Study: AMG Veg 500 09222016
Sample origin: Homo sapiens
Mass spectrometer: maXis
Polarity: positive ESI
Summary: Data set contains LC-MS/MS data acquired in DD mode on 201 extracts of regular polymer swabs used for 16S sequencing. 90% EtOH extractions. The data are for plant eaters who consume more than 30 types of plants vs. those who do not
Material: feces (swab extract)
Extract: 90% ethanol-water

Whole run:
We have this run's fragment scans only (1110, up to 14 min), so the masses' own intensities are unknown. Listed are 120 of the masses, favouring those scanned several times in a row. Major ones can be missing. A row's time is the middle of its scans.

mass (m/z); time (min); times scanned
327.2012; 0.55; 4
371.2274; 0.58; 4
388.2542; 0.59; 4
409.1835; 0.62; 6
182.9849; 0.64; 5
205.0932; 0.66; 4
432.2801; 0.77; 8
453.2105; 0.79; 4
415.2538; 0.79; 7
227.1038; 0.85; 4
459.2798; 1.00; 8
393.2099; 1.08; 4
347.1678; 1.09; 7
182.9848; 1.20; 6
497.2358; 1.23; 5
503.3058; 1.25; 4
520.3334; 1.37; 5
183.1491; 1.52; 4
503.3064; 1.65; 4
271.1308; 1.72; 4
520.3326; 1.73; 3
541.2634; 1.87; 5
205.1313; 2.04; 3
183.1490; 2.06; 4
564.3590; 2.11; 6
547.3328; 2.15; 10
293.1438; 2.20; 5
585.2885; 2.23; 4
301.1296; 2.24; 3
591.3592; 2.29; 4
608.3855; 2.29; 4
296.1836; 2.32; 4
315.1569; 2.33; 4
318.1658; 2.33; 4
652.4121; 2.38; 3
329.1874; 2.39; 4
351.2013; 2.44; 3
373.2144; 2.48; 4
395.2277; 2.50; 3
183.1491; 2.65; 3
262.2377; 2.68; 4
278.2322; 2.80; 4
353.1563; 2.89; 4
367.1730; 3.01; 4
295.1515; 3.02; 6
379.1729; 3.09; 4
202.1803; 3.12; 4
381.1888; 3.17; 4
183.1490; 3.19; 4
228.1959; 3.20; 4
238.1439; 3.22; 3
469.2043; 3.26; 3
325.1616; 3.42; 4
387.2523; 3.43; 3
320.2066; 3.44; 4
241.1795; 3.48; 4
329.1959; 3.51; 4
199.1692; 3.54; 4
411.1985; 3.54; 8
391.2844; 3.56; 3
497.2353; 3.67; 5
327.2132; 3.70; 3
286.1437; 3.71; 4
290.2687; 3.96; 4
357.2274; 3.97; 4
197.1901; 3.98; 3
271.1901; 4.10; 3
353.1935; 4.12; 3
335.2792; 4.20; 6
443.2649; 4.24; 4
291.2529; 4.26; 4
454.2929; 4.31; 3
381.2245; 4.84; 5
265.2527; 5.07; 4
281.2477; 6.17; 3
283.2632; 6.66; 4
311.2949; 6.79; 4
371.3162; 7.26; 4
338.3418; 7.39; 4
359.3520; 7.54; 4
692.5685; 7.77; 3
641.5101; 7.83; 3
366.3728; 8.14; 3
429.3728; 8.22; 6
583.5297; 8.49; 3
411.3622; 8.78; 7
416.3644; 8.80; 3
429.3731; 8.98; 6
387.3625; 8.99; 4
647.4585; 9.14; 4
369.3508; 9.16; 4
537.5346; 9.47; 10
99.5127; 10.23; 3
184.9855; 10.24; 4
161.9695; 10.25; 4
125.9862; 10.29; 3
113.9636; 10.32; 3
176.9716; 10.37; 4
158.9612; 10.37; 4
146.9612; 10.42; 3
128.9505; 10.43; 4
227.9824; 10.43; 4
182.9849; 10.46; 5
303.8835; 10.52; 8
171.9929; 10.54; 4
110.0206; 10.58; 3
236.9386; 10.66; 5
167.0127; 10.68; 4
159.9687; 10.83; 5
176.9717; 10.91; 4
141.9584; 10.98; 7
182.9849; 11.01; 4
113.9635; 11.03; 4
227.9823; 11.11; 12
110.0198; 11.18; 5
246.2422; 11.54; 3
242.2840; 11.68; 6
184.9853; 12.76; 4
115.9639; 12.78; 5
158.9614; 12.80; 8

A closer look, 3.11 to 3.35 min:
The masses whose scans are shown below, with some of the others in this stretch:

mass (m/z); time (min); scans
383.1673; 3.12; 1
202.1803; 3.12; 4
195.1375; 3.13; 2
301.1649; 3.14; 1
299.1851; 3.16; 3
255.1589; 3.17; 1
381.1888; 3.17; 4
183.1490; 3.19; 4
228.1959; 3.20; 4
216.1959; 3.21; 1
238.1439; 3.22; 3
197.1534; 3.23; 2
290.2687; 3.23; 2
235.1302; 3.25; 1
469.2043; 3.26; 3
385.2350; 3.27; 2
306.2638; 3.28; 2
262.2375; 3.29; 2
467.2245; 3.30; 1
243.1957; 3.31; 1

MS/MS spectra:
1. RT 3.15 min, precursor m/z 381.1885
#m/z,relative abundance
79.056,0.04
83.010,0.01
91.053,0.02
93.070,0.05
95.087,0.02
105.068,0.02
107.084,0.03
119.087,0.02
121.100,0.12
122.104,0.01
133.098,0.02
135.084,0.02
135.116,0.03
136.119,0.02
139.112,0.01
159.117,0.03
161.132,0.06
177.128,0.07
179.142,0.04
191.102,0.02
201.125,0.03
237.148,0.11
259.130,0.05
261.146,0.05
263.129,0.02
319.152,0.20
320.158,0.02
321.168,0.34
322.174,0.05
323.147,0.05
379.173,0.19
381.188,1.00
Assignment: Likely formula C18H30O7 ([M+Na]+, ion C18H30NaO7+).
Peak formulas, by exact mass: 83.010 = C2H4NaO2+; 91.053 = C7H7+; 93.070 = C7H9+; 121.100 = C9H13+; 139.112 = C9H15O+; 159.117 = C12H15+; 161.132 = C12H17+; 177.128 = C12H17O+; 179.142 = C12H19O+; 201.125 = C12H18NaO+; 237.148 = C14H21O3+; 259.130 = C14H20NaO3+; 261.146 = C14H22NaO3+; 321.168 = C16H26NaO5+ loss of C2H4O2; 381.188 = precursor
Ranked candidates for C18H30O7 [M+Na]+: 2-[6-(2,4-diacetyloxybutyl)-3-methyloxan-2-yl]ethyl acetate, CC(=O)OCCC(CC1CCC(C)C(CCOC(C)=O)O1)OC(C)=O: 0.16; not listed: 0.84

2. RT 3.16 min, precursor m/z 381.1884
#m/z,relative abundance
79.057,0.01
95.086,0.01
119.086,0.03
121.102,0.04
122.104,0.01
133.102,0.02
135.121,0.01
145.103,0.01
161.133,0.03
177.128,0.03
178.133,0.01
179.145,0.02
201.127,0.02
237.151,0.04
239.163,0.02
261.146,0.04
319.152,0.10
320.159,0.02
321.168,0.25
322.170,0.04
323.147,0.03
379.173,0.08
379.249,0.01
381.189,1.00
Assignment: Likely formula C18H30O7 ([M+Na]+, ion C18H30NaO7+).

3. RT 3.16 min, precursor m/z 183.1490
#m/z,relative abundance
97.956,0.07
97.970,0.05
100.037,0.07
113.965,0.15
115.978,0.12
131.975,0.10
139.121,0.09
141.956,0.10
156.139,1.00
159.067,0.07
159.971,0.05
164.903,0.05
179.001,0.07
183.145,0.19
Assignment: Ion formula C10H19N2O+; adduct and structure open. This scan alone may not settle the call.

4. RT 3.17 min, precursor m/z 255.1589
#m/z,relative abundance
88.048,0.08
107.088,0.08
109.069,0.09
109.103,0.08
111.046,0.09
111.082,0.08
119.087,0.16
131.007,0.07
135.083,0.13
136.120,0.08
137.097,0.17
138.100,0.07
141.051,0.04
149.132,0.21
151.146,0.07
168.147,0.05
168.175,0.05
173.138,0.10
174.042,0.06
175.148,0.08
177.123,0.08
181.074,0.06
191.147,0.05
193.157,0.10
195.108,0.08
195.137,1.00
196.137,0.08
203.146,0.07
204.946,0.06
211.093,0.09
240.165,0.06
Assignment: Best ion formula, uncertain: C14H23O4+.
Peak formulas, by exact mass: 149.132 = C11H17+; 175.148 = C13H19+ loss of CH4O4; 195.137 = C12H19O2+ loss of C2H4O2

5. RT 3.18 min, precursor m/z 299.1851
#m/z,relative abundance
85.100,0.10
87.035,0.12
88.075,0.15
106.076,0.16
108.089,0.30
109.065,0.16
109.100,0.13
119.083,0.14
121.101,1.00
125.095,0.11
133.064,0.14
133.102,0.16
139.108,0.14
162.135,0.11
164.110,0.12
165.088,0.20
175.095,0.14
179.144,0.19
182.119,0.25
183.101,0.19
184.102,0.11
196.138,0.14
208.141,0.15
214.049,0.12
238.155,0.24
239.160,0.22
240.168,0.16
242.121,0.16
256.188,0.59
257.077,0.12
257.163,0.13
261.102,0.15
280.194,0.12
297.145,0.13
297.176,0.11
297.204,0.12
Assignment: Best ion formula, uncertain: C16H27O5+. Some main peaks are unassigned, so the spectrum may be mixed.

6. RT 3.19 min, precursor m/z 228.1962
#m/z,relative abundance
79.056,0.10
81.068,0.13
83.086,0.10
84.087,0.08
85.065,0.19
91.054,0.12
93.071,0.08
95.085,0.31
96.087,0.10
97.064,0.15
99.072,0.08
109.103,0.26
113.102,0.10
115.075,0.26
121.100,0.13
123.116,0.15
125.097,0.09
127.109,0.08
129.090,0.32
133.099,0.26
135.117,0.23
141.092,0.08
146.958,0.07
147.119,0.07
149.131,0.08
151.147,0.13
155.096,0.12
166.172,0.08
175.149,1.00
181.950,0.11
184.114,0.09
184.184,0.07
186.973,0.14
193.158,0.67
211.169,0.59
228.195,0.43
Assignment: The ion is best explained as C13H26NO2+.
Peak formulas, by exact mass: 83.086 = C6H11+; 85.065 = C5H9O+; 91.054 = C7H7+; 95.085 = C7H11+; 97.064 = C6H9O+; 115.075 = C6H11O2+; 123.116 = C9H15+; 125.097 = C8H13O+; 129.090 = C7H13O2+ loss of C6H13N; 135.117 = C10H15+; 141.092 = C8H13O2+ loss of C5H13N; 149.131 = C11H17+; 151.147 = C11H19+ loss of C2H7NO2; 175.149 = C13H19+ loss of 2 H2O + NH3; 193.158 = C13H21O+ loss of H2O + NH3; 211.169 = C13H23O2+ loss of NH3; 228.195 = precursor

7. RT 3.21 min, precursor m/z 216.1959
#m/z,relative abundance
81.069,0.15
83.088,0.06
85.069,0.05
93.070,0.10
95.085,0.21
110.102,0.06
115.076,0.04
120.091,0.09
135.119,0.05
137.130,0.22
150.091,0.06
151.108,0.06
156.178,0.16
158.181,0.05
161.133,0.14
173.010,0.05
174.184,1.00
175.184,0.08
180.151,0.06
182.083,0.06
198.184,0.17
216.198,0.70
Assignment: Neutral losses: H2O to 198.184, C2H2O to 174.184. Tentative formulas, best first: C12H26NO2+ 0.84. If C12H26NO2+: fragments: 198.184 C12H24NO+, 174.184 C10H24NO+, 95.085 C7H11+, 93.070 C7H9+, 81.069 C6H9+.

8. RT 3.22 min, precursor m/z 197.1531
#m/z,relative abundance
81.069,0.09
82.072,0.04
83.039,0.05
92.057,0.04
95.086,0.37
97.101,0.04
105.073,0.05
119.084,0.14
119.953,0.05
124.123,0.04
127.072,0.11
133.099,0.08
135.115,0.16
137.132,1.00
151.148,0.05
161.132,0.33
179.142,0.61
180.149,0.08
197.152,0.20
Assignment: Ion formula C12H21O2+; adduct and structure open.
Peak formulas, by exact mass: 81.069 = C6H9+; 95.086 = C7H11+; 97.101 = C7H13+; 137.132 = C10H17+ loss of C2H4O2; 151.148 = C11H19+ loss of CH2O2; 161.132 = C12H17+ loss of 2 H2O; 179.142 = C12H19O+ loss of H2O; 197.152 = precursor

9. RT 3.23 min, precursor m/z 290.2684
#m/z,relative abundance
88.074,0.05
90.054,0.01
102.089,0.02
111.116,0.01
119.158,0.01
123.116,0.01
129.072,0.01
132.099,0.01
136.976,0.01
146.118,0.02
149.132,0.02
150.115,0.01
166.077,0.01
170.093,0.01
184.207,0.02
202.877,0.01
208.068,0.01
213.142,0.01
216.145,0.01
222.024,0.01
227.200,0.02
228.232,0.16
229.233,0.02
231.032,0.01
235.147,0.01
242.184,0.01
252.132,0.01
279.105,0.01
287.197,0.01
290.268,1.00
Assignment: Likely formula C16H35NO3 ([M+H]+, ion C16H36NO3+).
Peak formulas, by exact mass: 123.116 = C9H15+; 146.118 = C7H16NO2+; 149.132 = C11H17+; 184.207 = C12H26N+; 227.200 = C14H27O2+; 228.232 = C14H30NO+ loss of C2H6O2; 290.268 = precursor

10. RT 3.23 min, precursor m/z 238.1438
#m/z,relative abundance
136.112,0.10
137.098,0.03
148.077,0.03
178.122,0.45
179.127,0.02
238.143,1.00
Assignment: Likely formula C13H19NO3 ([M+H]+, ion C13H20NO3+).
Peak formulas, by exact mass: 136.112 = C9H14N+; 178.122 = C11H16NO+ loss of C2H4O2; 238.143 = precursor

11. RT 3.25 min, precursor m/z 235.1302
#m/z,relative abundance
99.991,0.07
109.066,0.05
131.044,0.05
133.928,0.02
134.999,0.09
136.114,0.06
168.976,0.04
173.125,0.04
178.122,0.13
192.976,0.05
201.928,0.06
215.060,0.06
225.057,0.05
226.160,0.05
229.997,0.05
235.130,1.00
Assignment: Best ion formula, uncertain: C12H20NaO3+. May be an in-source fragment.

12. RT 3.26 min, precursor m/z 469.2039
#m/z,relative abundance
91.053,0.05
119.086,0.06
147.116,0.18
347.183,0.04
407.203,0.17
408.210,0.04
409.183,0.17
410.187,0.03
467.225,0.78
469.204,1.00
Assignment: Best ion formula, uncertain: C21H34NaO10+. This ion alone may not settle the call.

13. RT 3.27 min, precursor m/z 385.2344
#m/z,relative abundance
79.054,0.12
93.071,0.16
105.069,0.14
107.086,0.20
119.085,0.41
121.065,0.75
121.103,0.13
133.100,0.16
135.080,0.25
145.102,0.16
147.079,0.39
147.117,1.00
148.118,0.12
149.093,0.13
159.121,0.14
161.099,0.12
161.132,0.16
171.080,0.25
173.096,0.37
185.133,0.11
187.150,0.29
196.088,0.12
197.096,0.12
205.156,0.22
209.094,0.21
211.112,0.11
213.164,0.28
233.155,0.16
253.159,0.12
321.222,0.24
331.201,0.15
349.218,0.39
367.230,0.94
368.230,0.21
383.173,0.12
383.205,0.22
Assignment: Likely formula C22H34O4 ([M+Na]+, ion C22H34NaO4+). This scan alone may not settle the call.
Peak formulas, by exact mass: 79.054 = C6H7+; 107.086 = C8H11+; 119.085 = C9H11+; 121.065 = C8H9O+; 135.080 = C9H11O+; 147.117 = C11H15+; 149.093 = C8H14NaO+; 161.132 = C12H17+; 171.080 = C12H11O+; 173.096 = C12H13O+; 185.133 = C14H17+; 196.088 = C14H12O+•; 197.096 = C14H13O+; 205.156 = C12H22NaO+; 209.094 = C13H14NaO+; 211.112 = C15H15O+; 213.164 = C16H21+; 233.155 = C15H21O2+; 368.230 = C22H33NaO3+•

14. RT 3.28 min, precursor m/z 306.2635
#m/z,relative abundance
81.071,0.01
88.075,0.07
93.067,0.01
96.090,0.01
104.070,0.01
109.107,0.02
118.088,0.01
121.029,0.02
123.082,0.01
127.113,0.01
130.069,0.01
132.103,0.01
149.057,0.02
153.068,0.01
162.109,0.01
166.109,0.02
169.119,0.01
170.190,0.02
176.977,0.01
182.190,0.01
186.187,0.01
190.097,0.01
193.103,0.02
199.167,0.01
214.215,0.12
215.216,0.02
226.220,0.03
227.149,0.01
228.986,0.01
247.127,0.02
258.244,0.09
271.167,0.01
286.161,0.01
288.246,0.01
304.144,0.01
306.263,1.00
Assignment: Best ion formula, uncertain: C16H36NO4+.

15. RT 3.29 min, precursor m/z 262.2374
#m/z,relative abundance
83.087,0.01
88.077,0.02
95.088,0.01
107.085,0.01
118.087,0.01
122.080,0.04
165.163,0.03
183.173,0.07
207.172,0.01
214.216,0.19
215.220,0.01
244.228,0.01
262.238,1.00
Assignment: Likely formula C14H31NO3 ([M+H]+, ion C14H32NO3+). This scan alone may not settle the call.
Peak formulas, by exact mass: 107.085 = C8H11+; 122.080 = C4H12NO3+; 165.163 = C12H21+; 214.216 = C13H28NO+ loss of CH4O2; 262.238 = precursor

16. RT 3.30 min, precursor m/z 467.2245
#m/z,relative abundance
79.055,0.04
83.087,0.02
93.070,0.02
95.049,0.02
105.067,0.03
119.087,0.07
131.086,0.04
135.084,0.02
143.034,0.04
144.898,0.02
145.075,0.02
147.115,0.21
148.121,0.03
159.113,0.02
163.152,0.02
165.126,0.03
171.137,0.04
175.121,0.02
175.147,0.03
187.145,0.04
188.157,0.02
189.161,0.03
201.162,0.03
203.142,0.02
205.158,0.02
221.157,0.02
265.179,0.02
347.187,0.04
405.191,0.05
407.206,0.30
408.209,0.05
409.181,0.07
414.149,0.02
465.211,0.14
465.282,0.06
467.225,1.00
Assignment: Best ion formula, uncertain: C22H36NaO9+.

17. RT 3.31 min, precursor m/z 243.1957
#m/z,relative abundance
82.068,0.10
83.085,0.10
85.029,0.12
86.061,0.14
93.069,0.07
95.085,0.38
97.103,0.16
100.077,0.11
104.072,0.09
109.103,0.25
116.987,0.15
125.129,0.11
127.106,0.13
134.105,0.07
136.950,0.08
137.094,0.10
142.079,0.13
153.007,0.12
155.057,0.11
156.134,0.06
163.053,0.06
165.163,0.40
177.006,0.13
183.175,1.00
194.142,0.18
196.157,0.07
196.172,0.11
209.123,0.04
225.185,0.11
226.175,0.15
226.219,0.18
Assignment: Likely formula C14H26O3 ([M+H]+, ion C14H27O3+).

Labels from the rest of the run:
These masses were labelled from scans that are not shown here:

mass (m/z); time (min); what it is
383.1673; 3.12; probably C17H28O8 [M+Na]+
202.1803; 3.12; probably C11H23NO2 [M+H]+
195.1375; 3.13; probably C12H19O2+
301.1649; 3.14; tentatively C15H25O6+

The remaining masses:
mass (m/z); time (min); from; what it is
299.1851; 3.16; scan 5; tentatively C16H27O5+ (the spectrum may be mixed)
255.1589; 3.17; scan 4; tentatively C14H23O4+
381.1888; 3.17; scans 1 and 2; probably C18H30O7 [M+Na]+
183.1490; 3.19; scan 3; probably C10H19N2O+
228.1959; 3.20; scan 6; C13H26NO2+
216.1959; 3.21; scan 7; unlabelled
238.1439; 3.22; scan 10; probably C13H19NO3 [M+H]+
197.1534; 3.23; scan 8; C12H21O2+
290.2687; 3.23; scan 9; probably C16H35NO3 [M+H]+
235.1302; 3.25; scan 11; tentatively C12H20NaO3+
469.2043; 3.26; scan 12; tentatively C21H34NaO10+
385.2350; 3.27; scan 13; probably C22H34O4 [M+Na]+
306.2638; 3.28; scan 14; tentatively C16H36NO4+
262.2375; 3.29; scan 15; probably C14H31NO3 [M+H]+
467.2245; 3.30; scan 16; tentatively C22H36NaO9+
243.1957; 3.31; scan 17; probably C14H26O3 [M+H]+